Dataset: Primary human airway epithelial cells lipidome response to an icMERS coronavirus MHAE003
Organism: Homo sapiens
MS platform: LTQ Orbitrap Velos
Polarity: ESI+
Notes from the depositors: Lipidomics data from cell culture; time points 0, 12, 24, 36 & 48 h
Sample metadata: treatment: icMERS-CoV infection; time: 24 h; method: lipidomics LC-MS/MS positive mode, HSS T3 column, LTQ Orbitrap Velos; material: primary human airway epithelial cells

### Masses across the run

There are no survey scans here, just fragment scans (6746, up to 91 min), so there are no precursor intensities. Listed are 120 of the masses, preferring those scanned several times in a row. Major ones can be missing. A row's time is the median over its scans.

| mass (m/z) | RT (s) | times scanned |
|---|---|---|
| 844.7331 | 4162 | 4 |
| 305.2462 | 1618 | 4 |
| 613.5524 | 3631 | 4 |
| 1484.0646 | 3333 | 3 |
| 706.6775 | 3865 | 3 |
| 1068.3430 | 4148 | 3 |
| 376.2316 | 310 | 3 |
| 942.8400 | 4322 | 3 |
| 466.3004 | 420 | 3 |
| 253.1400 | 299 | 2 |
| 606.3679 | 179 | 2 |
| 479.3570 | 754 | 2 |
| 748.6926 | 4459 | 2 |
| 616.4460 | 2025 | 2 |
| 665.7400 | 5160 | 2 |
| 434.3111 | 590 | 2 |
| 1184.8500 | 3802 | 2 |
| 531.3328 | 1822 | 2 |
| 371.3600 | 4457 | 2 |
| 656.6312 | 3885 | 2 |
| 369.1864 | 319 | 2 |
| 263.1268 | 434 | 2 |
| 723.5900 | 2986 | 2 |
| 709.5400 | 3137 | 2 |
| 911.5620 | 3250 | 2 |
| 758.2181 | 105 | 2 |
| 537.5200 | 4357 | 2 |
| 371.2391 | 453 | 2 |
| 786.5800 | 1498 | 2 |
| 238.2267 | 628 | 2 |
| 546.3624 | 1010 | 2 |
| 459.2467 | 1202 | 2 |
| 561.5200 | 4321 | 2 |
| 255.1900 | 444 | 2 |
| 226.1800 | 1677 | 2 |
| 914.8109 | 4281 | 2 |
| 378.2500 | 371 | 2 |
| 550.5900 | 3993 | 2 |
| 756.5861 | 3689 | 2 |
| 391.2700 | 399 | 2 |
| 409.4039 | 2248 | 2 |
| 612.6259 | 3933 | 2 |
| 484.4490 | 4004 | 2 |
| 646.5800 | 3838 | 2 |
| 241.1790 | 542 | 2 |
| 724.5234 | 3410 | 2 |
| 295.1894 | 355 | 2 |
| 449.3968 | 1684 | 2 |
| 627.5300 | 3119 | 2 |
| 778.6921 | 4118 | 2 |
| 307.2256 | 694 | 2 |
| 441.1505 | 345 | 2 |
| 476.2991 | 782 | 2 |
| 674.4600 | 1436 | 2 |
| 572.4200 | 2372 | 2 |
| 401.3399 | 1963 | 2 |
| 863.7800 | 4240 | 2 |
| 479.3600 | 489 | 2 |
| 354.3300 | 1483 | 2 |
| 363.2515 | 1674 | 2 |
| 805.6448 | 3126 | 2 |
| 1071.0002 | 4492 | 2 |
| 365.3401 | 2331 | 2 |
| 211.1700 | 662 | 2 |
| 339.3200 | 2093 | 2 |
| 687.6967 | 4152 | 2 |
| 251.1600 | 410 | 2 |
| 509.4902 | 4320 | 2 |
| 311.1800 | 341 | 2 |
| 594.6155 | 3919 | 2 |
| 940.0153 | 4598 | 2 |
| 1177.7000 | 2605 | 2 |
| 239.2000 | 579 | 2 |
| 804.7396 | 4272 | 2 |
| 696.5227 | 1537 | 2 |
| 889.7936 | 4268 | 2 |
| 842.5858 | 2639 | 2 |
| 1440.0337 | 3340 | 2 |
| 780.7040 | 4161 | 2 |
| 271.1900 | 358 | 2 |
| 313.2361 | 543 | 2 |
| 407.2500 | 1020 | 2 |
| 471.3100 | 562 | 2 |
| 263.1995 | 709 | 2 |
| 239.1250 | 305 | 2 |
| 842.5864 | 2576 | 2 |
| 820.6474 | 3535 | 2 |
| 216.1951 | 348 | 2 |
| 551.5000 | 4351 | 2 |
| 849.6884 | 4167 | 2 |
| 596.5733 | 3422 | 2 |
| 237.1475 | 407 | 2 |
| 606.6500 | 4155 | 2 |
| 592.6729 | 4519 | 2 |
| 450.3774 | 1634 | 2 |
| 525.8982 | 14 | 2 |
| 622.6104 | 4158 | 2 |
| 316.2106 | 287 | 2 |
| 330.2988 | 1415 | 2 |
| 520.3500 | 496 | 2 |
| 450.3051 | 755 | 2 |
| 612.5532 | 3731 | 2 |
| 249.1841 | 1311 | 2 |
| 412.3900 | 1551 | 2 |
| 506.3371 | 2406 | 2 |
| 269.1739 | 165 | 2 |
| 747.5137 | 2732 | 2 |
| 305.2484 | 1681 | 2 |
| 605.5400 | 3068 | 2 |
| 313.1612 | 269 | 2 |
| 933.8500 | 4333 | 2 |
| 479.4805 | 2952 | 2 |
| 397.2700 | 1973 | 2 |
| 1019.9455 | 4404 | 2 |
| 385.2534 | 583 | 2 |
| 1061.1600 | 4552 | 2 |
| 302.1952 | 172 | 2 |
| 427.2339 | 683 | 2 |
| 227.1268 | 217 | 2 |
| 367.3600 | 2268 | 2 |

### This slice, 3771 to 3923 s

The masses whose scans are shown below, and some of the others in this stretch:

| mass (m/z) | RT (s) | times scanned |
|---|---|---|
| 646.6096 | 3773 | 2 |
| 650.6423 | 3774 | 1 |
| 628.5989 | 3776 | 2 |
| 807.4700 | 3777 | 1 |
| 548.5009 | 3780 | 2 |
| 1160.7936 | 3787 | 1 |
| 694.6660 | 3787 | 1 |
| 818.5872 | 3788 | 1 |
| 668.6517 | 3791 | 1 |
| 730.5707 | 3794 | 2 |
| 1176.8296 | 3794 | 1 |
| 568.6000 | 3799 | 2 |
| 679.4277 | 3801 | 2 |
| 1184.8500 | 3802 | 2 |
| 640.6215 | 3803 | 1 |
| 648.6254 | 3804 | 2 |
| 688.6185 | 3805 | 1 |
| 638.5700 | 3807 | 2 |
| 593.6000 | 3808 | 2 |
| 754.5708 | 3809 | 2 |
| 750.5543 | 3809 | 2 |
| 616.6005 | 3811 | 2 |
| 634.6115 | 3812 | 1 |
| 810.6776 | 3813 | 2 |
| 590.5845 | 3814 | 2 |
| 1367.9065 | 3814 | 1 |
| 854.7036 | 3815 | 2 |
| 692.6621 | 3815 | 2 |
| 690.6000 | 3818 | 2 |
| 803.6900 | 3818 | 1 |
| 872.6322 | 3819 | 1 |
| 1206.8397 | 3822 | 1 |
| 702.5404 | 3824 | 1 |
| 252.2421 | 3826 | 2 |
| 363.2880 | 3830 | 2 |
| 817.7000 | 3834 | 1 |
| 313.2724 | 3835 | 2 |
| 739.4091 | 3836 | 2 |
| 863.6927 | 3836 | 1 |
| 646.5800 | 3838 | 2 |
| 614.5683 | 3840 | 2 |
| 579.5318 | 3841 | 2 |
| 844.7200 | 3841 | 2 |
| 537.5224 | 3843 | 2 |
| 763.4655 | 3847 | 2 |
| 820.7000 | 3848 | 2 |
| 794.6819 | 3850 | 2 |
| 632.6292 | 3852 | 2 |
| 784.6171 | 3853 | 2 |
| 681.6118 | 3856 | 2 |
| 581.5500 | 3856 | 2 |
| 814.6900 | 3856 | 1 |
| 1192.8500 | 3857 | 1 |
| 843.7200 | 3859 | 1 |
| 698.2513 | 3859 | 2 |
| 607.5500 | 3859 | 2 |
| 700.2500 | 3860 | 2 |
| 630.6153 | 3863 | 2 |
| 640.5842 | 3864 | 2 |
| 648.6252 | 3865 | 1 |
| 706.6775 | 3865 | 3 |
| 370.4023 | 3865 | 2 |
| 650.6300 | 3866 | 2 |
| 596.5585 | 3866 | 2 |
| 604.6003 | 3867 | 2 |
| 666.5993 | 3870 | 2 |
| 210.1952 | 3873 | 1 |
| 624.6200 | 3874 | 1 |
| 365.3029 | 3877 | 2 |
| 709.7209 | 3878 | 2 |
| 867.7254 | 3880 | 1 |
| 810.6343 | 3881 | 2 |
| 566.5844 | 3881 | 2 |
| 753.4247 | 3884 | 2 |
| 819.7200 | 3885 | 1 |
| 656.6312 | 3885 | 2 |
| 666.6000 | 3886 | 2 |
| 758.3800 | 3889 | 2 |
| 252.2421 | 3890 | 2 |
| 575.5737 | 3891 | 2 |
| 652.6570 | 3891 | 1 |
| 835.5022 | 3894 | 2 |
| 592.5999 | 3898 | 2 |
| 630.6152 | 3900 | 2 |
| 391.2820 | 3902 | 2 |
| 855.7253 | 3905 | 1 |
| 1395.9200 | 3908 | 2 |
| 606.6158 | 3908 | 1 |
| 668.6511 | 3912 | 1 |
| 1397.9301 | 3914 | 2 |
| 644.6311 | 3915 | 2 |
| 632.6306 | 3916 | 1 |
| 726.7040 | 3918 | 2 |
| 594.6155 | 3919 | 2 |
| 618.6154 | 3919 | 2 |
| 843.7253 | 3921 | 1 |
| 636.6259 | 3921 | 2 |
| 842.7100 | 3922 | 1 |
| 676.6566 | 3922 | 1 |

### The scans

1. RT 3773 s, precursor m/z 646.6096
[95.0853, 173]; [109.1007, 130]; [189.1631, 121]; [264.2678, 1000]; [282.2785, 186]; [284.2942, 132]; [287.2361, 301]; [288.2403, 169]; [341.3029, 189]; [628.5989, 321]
Cer 18:1;O2/24:2, C42H79NO3, [M+H]+; ceramide by its class-specific fragments.
Fragment ions: m/z 95.0853 C7H11+ | m/z 109.1007 C8H13+ | m/z 189.1631 C14H21+ | m/z 264.2678 C18H34N+ | m/z 282.2785 C18H36NO+ | m/z 284.2942 C18H38NO+ | m/z 287.2361 C20H31O+ | m/z 341.3029 C21H41O3+ | m/z 628.5989 C42H78NO2+

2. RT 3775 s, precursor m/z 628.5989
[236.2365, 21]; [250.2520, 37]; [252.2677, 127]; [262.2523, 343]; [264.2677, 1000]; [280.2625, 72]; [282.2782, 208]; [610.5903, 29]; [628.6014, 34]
Comes out with scan 1, and the two masses fit one molecule, C42H79NO3, as [M+H]+ there and [M+H-H2O]+ here. That would make the ion C42H78NO2+.
Fragment ions: m/z 252.2677 C17H34N+ | m/z 262.2523 C18H32N+ | m/z 264.2677 C18H34N+ | m/z 280.2625 C18H34NO+ | m/z 282.2782 C18H36NO+ | m/z 628.6014 C42H78NO2+ (precursor)

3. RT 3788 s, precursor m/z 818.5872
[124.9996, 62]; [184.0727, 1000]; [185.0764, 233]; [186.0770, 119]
Probably PC 36:2;O2, C44H84NO10P, as [M+H]+. (p = 0.80).
Fragment ions: m/z 124.9996 C2H6O4P+ | m/z 184.0727 C5H15NO4P+

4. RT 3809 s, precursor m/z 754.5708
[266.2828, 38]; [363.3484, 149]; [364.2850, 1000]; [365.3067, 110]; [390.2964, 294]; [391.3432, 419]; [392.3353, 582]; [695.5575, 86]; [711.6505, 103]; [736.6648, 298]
Best ion formula, uncertain: C43H81NO7P+. (p = 0.77).
Fragment ions: m/z 364.2850 C22H38NO3+ | m/z 365.3067 C26H39N+• | m/z 391.3432 C25H45NO2+•

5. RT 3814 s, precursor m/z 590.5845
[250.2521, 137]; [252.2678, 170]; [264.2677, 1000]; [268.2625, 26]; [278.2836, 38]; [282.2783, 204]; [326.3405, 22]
The fragments point to ceramide: Cer 18:1;O2/21:0, C39H77NO3, [M+H-H2O]+. Double-bond positions are not determined.
Fragment ions: m/z 250.2521 C17H32N+ | m/z 252.2678 C17H34N+ | m/z 264.2677 C18H34N+ | m/z 282.2783 C18H36NO+

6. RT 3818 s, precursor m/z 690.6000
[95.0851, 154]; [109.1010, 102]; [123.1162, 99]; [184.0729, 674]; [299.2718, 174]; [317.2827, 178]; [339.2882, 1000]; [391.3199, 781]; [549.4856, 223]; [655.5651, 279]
DG 18:1_22:3, C43H76O5, [M+NH4]+; diacylglycerol by its class-specific fragments.
Fragment ions: m/z 95.0851 C7H11+ | m/z 109.1010 C8H13+ | m/z 123.1162 C9H15+ | m/z 299.2718 C22H35+ | m/z 317.2827 C22H37O+ | m/z 339.2882 C21H39O3+ | m/z 391.3199 C25H43O3+ | m/z 549.4856 C35H65O4+ | m/z 655.5651 C43H75O4+

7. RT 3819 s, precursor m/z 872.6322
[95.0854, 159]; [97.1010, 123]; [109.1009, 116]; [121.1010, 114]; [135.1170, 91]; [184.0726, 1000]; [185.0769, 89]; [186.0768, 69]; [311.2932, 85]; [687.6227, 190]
Likely formula C48H90NO10P ([M+H]+, ion C48H91NO10P+). (p = 0.95). Likely class: Glycerophospholipids.
Fragment ions: m/z 95.0854 C7H11+ | m/z 97.1010 C7H13+ | m/z 109.1009 C8H13+ | m/z 121.1010 C9H13+ | m/z 135.1170 C10H15+ | m/z 184.0726 C5H15NO4P+ | m/z 311.2932 C20H39O2+ | m/z 687.6227 C45H83O4+

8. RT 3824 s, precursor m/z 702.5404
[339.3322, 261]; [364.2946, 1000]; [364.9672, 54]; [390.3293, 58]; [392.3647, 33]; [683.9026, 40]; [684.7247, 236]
Probably PE 34:0, C39H78NO8P, as [M+H-H2O]+. (p = 0.76).
Fragment ions: m/z 364.2946 C19H43NO3P+

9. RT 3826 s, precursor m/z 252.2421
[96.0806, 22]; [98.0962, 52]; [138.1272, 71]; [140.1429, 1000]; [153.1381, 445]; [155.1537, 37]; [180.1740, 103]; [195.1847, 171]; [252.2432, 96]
Likely formula C15H29N3 ([M+H]+, ion C15H30N3+). (p = 0.98).
Fragment ions: m/z 98.0962 C6H12N+ | m/z 138.1272 C9H16N+ | m/z 140.1429 C9H18N+ | m/z 153.1381 C9H17N2+ | m/z 180.1740 C12H22N+ | m/z 195.1847 C12H23N2+ | m/z 252.2432 C15H30N3+ (precursor)

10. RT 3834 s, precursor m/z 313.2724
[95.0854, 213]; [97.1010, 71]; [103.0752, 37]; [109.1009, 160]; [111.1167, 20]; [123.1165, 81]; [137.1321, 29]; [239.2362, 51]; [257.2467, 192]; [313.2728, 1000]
Ion formula C19H37O3+; adduct and structure open. (p = 1.00). Likely class: Glycerolipids.
Fragment ions: m/z 95.0854 C7H11+ | m/z 97.1010 C7H13+ | m/z 103.0752 C5H11O2+ | m/z 109.1009 C8H13+ | m/z 111.1167 C8H15+ | m/z 123.1165 C9H15+ | m/z 137.1321 C10H17+ | m/z 239.2362 C16H31O+ | m/z 257.2467 C16H33O2+ | m/z 313.2728 C19H37O3+ (precursor)

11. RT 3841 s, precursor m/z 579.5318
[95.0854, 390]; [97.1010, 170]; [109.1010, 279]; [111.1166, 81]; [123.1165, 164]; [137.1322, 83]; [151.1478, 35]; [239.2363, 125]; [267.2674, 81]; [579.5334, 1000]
Ion formula C37H71O4+; adduct and structure open. (p = 1.00). Likely class: Glycerolipids.
Fragment ions: m/z 95.0854 C7H11+ | m/z 97.1010 C7H13+ | m/z 109.1010 C8H13+ | m/z 111.1166 C8H15+ | m/z 123.1165 C9H15+ | m/z 137.1322 C10H17+ | m/z 151.1478 C11H19+ | m/z 239.2363 C16H31O+ | m/z 267.2674 C18H35O+ | m/z 579.5334 C37H71O4+ (precursor)

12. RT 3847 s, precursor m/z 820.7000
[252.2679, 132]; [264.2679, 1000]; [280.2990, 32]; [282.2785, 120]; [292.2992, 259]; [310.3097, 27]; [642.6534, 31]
Likely formula C50H95NO8 ([M+H-H2O]+, ion C50H94NO7+). (p = 0.97). Likely class: Sphingolipids.
Fragment ions: m/z 252.2679 C17H34N+ | m/z 264.2679 C18H34N+ | m/z 282.2785 C18H36NO+ | m/z 292.2992 C20H38N+

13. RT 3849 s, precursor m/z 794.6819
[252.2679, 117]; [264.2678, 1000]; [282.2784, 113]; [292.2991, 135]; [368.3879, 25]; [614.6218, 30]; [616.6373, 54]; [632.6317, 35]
Likely formula C48H93NO8 ([M+H-H2O]+, ion C48H92NO7+). (p = 0.98). Likely class: Sphingolipids.
Fragment ions: m/z 252.2679 C17H34N+ | m/z 264.2678 C18H34N+ | m/z 282.2784 C18H36NO+ | m/z 292.2991 C20H38N+ | m/z 616.6373 C42H82NO+

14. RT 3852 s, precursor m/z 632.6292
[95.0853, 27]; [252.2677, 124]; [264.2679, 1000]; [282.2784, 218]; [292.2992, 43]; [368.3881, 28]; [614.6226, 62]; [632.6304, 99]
Fragments are those of a ceramide. Mass fits Cer 18:1;O2/24:0, C42H83NO3, as [M+H-H2O]+.
Fragment ions: m/z 252.2677 C17H34N+ | m/z 264.2679 C18H34N+ | m/z 282.2784 C18H36NO+ | m/z 292.2992 C20H38N+ | m/z 614.6226 C42H80NO+ | m/z 632.6304 C42H82NO2+ (precursor)

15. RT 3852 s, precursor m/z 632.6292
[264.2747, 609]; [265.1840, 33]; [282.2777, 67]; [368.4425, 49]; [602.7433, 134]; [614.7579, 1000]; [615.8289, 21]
Ion formula C42H82NO2+; adduct and structure open. A better scan would help confirm this. Much of the strong signal is not assigned to this ion.

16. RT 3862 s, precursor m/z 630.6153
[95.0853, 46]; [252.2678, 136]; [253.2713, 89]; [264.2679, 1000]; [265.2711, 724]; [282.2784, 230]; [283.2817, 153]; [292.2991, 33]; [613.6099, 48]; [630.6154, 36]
Ion formula C42H80NO2+; adduct and structure open. (p = 1.00). Likely class: Sphingolipids.
Fragment ions: m/z 95.0853 C7H11+ | m/z 252.2678 C17H34N+ | m/z 264.2679 C18H34N+ | m/z 282.2784 C18H36NO+ | m/z 630.6154 C42H80NO2+ (precursor)

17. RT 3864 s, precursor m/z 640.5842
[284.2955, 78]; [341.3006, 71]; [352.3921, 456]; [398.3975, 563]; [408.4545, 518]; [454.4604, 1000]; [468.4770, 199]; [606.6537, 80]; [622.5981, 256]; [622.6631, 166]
Ion formula C39H78NO5+; adduct and structure open. (p = 0.97).
Fragment ions: m/z 284.2955 C18H38NO+ | m/z 352.3921 C24H50N+ | m/z 398.3975 C25H52NO2+ | m/z 408.4545 C28H58N+ | m/z 454.4604 C29H60NO2+ | m/z 468.4770 C30H62NO2+

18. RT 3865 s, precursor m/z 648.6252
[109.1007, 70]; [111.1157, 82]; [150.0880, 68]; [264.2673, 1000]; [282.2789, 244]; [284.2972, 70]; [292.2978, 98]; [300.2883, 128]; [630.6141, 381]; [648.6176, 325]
Fragments are those of a ceramide. Mass fits Cer 18:1;O2/24:1, C42H81NO3, as [M+H]+.
Fragment ions: m/z 109.1007 C8H13+ | m/z 111.1157 C8H15+ | m/z 264.2673 C18H34N+ | m/z 282.2789 C18H36NO+ | m/z 292.2978 C20H38N+ | m/z 300.2883 C18H38NO2+ | m/z 630.6141 C42H80NO2+

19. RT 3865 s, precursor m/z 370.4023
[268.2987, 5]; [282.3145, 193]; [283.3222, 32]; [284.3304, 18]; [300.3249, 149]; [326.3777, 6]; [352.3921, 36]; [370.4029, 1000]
Ion formula C24H52NO+; adduct and structure open. (p = 0.99). Likely class: Organonitrogen compounds.
Fragment ions: m/z 282.3145 C19H40N+ | m/z 284.3304 C19H42N+ | m/z 300.3249 C19H42NO+ | m/z 352.3921 C24H50N+ | m/z 370.4029 C24H52NO+ (precursor)

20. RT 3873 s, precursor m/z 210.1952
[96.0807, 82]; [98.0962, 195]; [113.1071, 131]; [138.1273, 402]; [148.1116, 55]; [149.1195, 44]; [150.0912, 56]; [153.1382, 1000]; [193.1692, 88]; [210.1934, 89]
Likely formula C12H23N3 ([M+H]+, ion C12H24N3+). (p = 0.85).
Fragment ions: m/z 96.0807 C6H10N+ | m/z 98.0962 C6H12N+ | m/z 113.1071 C6H13N2+ | m/z 138.1273 C9H16N+ | m/z 153.1382 C9H17N2+ | m/z 193.1692 C12H21N2+ | m/z 210.1934 C12H24N3+ (precursor)

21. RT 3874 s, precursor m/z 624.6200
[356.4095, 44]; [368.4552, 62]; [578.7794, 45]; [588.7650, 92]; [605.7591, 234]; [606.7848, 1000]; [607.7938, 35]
Likely inorganic or metal-containing ion. (p = 0.65)

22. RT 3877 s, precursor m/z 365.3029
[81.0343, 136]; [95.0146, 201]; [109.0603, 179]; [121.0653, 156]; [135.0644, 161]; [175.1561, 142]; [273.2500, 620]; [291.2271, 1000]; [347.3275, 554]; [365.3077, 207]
Ion formula C23H41O3+; adduct and structure open. A better scan would help confirm this. Much of the strong signal is not assigned to this ion.

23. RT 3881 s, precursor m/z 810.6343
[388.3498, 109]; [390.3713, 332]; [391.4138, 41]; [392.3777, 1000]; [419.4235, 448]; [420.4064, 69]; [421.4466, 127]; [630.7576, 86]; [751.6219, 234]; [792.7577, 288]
Ion formula C47H89NO7P+; adduct and structure open. A better scan would help confirm this. Much of the strong signal is not assigned to this ion.

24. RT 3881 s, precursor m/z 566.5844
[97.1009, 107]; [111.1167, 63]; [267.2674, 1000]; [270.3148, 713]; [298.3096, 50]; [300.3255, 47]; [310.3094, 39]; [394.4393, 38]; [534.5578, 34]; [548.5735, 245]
Likely formula C37H75NO2 ([M+H]+, ion C37H76NO2+). (p = 0.81).
Fragment ions: m/z 97.1009 C7H13+ | m/z 111.1167 C8H15+ | m/z 267.2674 C18H35O+ | m/z 270.3148 C18H40N+ | m/z 298.3096 C19H40NO+ | m/z 300.3255 C19H42NO+ | m/z 548.5735 C37H74NO+

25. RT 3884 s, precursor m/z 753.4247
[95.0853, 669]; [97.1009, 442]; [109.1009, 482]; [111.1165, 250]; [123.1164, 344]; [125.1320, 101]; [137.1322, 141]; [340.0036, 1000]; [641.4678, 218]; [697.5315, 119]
Fragments with one fitting formula: 137.1322 C10H17+, 125.1320 C9H17+, 123.1164 C9H15+, 111.1165 C8H15+, 109.1009 C8H13+, 97.1009 C7H13+, 95.0853 C7H11+. No formula scored well. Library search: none.

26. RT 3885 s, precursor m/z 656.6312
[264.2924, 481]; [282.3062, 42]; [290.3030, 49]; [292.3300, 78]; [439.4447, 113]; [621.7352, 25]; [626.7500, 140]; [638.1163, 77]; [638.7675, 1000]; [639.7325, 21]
Best ion formula, uncertain: C44H82NO2+. A better scan would help confirm this. Much of the strong signal is not assigned to this ion.

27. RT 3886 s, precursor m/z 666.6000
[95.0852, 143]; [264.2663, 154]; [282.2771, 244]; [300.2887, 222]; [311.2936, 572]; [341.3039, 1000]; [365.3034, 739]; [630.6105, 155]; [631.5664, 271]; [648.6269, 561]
Ion formula C41H80NO5+; adduct and structure open. (p = 1.00).
Fragment ions: m/z 95.0852 C7H11+ | m/z 282.2771 C18H36NO+ | m/z 300.2887 C18H38NO2+ | m/z 311.2936 C20H39O2+ | m/z 341.3039 C21H41O3+ | m/z 365.3034 C23H41O3+ | m/z 631.5664 C41H75O4+

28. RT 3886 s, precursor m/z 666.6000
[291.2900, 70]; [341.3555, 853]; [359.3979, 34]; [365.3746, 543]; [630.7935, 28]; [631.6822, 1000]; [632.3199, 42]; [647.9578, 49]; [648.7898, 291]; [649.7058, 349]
Ion formula C41H80NO5+; adduct and structure open. A better scan would help confirm this. Much of the strong signal is not assigned to this ion.

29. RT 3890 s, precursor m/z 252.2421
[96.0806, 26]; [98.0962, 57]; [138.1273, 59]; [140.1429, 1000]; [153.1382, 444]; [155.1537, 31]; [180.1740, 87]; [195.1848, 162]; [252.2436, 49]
Likely formula C15H29N3 ([M+H]+, ion C15H30N3+). (p = 0.98).
Fragment ions: m/z 98.0962 C6H12N+ | m/z 138.1273 C9H16N+ | m/z 140.1429 C9H18N+ | m/z 153.1382 C9H17N2+ | m/z 180.1740 C12H22N+ | m/z 195.1848 C12H23N2+ | m/z 252.2436 C15H30N3+ (precursor)

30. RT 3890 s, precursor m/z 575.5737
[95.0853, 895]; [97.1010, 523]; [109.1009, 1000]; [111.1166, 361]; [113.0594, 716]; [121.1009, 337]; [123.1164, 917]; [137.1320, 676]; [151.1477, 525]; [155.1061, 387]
Best ion formula, uncertain: C39H75O2+. (p = 0.56).
Fragment ions: m/z 95.0853 C7H11+ | m/z 97.1010 C7H13+ | m/z 109.1009 C8H13+ | m/z 111.1166 C8H15+ | m/z 113.0594 C6H9O2+ | m/z 121.1009 C9H13+ | m/z 123.1164 C9H15+ | m/z 137.1320 C10H17+ | m/z 151.1477 C11H19+ | m/z 155.1061 C9H15O2+

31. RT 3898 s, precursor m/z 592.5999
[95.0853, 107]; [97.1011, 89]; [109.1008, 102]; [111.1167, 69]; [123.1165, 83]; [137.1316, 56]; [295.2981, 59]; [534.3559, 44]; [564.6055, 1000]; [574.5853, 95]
Ion formula C39H78NO2+; adduct and structure open. (p = 0.98).
Fragment ions: m/z 95.0853 C7H11+ | m/z 97.1011 C7H13+ | m/z 109.1008 C8H13+ | m/z 111.1167 C8H15+ | m/z 123.1165 C9H15+ | m/z 137.1316 C10H17+ | m/z 295.2981 C20H39O+ | m/z 564.6055 C38H78NO+

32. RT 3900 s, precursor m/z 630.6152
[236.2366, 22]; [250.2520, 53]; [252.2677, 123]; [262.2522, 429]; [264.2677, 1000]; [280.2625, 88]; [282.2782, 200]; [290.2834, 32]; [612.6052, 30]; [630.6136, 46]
Fragments are those of a ceramide. Mass fits Cer 42:2;O2, C42H81NO3, as [M+H-H2O]+.
Fragment ions: m/z 250.2520 C17H32N+ | m/z 252.2677 C17H34N+ | m/z 262.2522 C18H32N+ | m/z 264.2677 C18H34N+ | m/z 280.2625 C18H34NO+ | m/z 282.2782 C18H36NO+ | m/z 630.6136 C42H80NO2+ (precursor)

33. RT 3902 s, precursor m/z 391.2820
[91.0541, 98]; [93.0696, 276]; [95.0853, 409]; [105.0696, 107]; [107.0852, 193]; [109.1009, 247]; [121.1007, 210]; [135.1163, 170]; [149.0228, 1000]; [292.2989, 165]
Likely formula C24H38O4 ([M+H]+, ion C24H39O4+). (p = 0.75).
Fragment ions: m/z 91.0541 C7H7+ | m/z 93.0696 C7H9+ | m/z 95.0853 C7H11+ | m/z 105.0696 C8H9+ | m/z 107.0852 C8H11+ | m/z 109.1009 C8H13+ | m/z 121.1007 C9H13+ | m/z 135.1163 C10H15+ | m/z 149.0228 C8H5O3+

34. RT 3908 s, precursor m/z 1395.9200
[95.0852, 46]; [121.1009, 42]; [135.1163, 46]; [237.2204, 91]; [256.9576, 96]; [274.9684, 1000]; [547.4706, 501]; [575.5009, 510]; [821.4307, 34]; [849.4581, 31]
Likely formula C75H138O17P2 ([M+Na]+, ion C75H138NaO17P2+). Much of the strong signal is not assigned to this ion.

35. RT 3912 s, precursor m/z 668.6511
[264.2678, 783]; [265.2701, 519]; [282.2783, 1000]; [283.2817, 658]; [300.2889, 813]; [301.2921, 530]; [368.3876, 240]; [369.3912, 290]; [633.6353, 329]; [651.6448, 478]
Likely formula C42H85NO4 ([M+H]+, ion C42H86NO4+). (p = 0.96). Likely class: Sphingolipids.
Fragment ions: m/z 264.2678 C18H34N+ | m/z 282.2783 C18H36NO+ | m/z 300.2889 C18H38NO2+ | m/z 368.3876 C24H50NO+

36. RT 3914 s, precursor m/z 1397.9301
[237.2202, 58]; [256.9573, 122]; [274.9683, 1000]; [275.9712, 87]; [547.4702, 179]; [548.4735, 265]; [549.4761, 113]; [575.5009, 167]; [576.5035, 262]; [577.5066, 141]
Best ion formula, uncertain: C75H138NaO17P2+. The selected precursor is its M+2 isotope peak.

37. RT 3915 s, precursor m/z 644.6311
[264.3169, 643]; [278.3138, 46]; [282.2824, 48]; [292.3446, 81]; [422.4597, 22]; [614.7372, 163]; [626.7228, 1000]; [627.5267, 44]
Likely inorganic or metal-containing ion. (p = 0.80)

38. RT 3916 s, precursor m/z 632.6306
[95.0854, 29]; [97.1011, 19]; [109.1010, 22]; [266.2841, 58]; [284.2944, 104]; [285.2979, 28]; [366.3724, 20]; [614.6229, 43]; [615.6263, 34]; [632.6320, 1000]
Ion formula C42H82NO2+; adduct and structure open. (p = 0.99).
Fragment ions: m/z 95.0854 C7H11+ | m/z 97.1011 C7H13+ | m/z 109.1010 C8H13+ | m/z 266.2841 C18H36N+ | m/z 284.2944 C18H38NO+ | m/z 366.3724 C24H48NO+ | m/z 614.6229 C42H80NO+ | m/z 632.6320 C42H82NO2+ (precursor)

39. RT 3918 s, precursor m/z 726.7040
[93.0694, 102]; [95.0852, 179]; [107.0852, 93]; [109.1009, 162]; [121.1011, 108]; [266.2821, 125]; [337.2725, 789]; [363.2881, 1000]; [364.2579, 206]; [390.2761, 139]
Fragments with one fitting formula: 121.1011 C9H13+, 109.1009 C8H13+, 107.0852 C8H11+, 95.0852 C7H11+, 93.0694 C7H9+. No formula scored well. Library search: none.

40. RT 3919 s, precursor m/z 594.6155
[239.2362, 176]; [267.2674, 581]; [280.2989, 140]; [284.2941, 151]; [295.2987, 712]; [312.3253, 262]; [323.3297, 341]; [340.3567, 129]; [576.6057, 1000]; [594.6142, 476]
Likely formula C39H79NO2 ([M+H]+, ion C39H80NO2+). A better scan would help confirm this. (p = 0.72).
Fragment ions: m/z 239.2362 C16H31O+ | m/z 267.2674 C18H35O+ | m/z 280.2989 C19H38N+ | m/z 284.2941 C18H38NO+ | m/z 295.2987 C20H39O+ | m/z 312.3253 C20H42NO+ | m/z 323.3297 C22H43O+ | m/z 340.3567 C22H46NO+ | m/z 576.6057 C39H78NO+ | m/z 594.6142 C39H80NO2+ (precursor)

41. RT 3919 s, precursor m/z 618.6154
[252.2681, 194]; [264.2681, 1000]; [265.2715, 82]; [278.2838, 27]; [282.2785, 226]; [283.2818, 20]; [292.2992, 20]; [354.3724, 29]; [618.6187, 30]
Fragments are those of a ceramide. Mass fits Cer 18:1;O2/23:0, C41H81NO3, as [M+H-H2O]+.
Fragment ions: m/z 252.2681 C17H34N+ | m/z 264.2681 C18H34N+ | m/z 282.2785 C18H36NO+ | m/z 618.6187 C41H80NO2+ (precursor)

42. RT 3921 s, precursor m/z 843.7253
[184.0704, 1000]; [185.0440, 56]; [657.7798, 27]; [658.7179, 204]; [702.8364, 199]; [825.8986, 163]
Best ion formula, uncertain: C49H100N2O6P+.

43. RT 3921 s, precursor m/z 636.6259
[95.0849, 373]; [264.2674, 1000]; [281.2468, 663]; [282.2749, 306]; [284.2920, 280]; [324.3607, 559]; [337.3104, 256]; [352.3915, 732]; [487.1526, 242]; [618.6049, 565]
Elutes with scan 41, and the two masses fit one molecule, C41H81NO3, as [M+H-H2O]+ there and [M+H]+ here. The ion is then C41H82NO3+.
Fragment ions: m/z 95.0849 C7H11+ | m/z 264.2674 C18H34N+ | m/z 281.2468 C18H33O2+ | m/z 324.3607 C22H46N+ | m/z 337.3104 C22H41O2+ | m/z 352.3915 C24H50N+

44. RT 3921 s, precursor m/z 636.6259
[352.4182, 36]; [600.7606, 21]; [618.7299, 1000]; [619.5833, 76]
Comes out with scan 41, and together they fit one molecule, C41H81NO3, as [M+H-H2O]+ there and [M+H]+ here. That would make the ion C41H82NO3+.

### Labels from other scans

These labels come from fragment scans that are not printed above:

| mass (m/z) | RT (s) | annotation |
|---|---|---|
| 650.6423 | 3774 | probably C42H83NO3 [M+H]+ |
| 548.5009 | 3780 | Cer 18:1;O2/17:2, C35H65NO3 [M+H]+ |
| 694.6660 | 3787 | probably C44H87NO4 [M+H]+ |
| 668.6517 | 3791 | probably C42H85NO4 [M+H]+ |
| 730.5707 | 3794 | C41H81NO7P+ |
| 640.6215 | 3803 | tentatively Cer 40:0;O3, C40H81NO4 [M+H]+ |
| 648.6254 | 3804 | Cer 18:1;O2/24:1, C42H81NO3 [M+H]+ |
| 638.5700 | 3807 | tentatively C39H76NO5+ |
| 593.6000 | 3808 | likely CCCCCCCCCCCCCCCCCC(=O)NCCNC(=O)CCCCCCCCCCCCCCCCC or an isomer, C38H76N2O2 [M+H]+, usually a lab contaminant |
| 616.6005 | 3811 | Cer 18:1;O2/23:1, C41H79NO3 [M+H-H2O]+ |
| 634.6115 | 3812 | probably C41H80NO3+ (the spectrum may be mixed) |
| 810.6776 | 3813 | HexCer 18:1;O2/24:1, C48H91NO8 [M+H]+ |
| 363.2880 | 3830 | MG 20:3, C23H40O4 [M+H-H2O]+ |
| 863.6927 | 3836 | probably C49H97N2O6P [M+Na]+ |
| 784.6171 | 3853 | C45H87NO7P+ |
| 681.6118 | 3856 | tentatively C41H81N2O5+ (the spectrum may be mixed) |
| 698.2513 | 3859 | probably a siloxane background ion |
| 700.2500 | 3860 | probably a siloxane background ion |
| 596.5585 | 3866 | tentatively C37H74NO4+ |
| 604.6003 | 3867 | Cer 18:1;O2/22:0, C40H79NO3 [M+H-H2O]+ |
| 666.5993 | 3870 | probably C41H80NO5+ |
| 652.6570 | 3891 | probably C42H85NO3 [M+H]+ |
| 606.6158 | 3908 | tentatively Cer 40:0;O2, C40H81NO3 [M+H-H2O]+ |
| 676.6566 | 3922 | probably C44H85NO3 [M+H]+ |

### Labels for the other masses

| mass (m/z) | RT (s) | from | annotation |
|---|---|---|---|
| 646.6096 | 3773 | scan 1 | Cer 18:1;O2/24:2, C42H79NO3 [M+H]+ |
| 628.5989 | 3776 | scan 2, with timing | probably [M+H-H2O]+ of the molecule that gives 646.6096 (Cer 18:1;O2/24:2) |
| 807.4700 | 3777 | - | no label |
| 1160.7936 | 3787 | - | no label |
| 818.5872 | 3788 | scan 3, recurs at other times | likely PC 36:2;O2, C44H84NO10P [M+H]+ (perhaps background, or a peak's tail) |
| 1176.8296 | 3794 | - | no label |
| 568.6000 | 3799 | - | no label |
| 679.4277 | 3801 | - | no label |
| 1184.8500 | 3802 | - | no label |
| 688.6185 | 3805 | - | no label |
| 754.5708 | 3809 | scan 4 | tentatively C43H81NO7P+ |
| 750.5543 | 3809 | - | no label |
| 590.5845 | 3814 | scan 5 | Cer 18:1;O2/21:0, C39H77NO3 [M+H-H2O]+ |
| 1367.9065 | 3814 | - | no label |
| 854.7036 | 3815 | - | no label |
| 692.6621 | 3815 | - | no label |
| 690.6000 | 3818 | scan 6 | DG 18:1_22:3, C43H76O5 [M+NH4]+ |
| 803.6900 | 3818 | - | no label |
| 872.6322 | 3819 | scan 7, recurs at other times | probably C48H90NO10P [M+H]+ (perhaps background, or a peak's tail) |
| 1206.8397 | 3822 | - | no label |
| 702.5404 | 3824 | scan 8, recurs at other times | likely PE 34:0, C39H78NO8P [M+H-H2O]+ (perhaps background, or a peak's tail) |
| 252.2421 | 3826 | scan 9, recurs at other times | probably C15H29N3 [M+H]+ (perhaps background, or a peak's tail) |
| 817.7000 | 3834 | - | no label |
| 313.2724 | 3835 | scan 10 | C19H37O3+ |
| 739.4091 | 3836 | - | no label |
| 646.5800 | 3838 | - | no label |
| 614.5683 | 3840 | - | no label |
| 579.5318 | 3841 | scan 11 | C37H71O4+ |
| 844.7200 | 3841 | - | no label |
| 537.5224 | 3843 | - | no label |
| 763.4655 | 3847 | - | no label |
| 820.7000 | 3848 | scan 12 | probably C50H95NO8 [M+H-H2O]+ |
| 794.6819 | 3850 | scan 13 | probably C48H93NO8 [M+H-H2O]+ |
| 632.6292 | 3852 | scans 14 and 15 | Cer 18:1;O2/24:0, C42H83NO3 [M+H-H2O]+ |
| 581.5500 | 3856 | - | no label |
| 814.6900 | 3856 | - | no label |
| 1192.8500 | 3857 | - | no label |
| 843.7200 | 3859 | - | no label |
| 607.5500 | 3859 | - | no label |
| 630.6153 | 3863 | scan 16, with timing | probably [M+H-H2O]+ of the molecule that gives 648.6252 (Cer 18:1;O2/24:1) |
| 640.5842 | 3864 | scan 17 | C39H78NO5+ |
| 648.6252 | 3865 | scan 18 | Cer 18:1;O2/24:1, C42H81NO3 [M+H]+ |
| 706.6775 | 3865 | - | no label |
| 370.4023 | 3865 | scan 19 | C24H52NO+ |
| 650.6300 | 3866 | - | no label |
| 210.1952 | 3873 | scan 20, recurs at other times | probably C12H23N3 [M+H]+ (perhaps background, or a peak's tail) |
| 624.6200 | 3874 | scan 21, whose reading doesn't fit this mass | no label |
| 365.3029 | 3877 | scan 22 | probably C23H41O3+ (the spectrum may be mixed) |
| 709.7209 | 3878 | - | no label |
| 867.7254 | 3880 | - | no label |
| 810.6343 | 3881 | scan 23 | probably C47H89NO7P+ (the spectrum may be mixed) |
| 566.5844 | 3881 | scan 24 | probably C37H75NO2 [M+H]+ |
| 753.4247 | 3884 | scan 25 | no label |
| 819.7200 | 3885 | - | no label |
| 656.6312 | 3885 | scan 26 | tentatively C44H82NO2+ (the spectrum may be mixed) |
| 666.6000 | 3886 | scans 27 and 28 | C41H80NO5+ |
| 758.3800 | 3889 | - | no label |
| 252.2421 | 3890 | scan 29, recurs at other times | probably C15H29N3 [M+H]+ (perhaps background, or a peak's tail) |
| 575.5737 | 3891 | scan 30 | tentatively C39H75O2+ |
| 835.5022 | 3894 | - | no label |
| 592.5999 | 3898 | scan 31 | C39H78NO2+ |
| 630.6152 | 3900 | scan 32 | Cer 42:2;O2, C42H81NO3 [M+H-H2O]+ |
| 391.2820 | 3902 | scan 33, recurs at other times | probably C24H38O4 [M+H]+ (perhaps background, or a peak's tail) |
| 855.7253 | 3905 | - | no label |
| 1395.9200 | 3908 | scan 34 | probably C75H138O17P2 [M+Na]+ (the spectrum may be mixed) |
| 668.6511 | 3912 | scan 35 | probably C42H85NO4 [M+H]+ |
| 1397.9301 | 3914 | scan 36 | perhaps an isotope peak of C75H138NaO17P2+ |
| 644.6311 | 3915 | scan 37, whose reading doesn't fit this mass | no label |
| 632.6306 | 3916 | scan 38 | C42H82NO2+ |
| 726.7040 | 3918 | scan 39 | no label |
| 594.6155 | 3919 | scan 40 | probably C39H79NO2 [M+H]+ |
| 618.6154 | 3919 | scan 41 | Cer 18:1;O2/23:0, C41H81NO3 [M+H-H2O]+ |
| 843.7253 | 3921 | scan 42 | tentatively C49H100N2O6P+ |
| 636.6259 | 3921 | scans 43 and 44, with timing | probably [M+H]+ of the molecule that gives 618.6154 (Cer 18:1;O2/23:0) |
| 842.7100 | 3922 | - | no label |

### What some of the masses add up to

- At 3773 s, 2 masses probably come from one molecule, Cer 18:1;O2/24:2 (C42H79NO3): 646.6096 [M+H]+ and 628.5989 [M+H-H2O]+.
- At 3865 s, 2 masses probably come from one molecule, Cer 18:1;O2/24:1 (C42H81NO3): 648.6252 [M+H]+ and 630.6153 [M+H-H2O]+.
- At 3919 s, 2 masses probably come from one molecule, Cer 18:1;O2/23:0 (C41H81NO3): 618.6154 [M+H-H2O]+ and 636.6259 [M+H]+.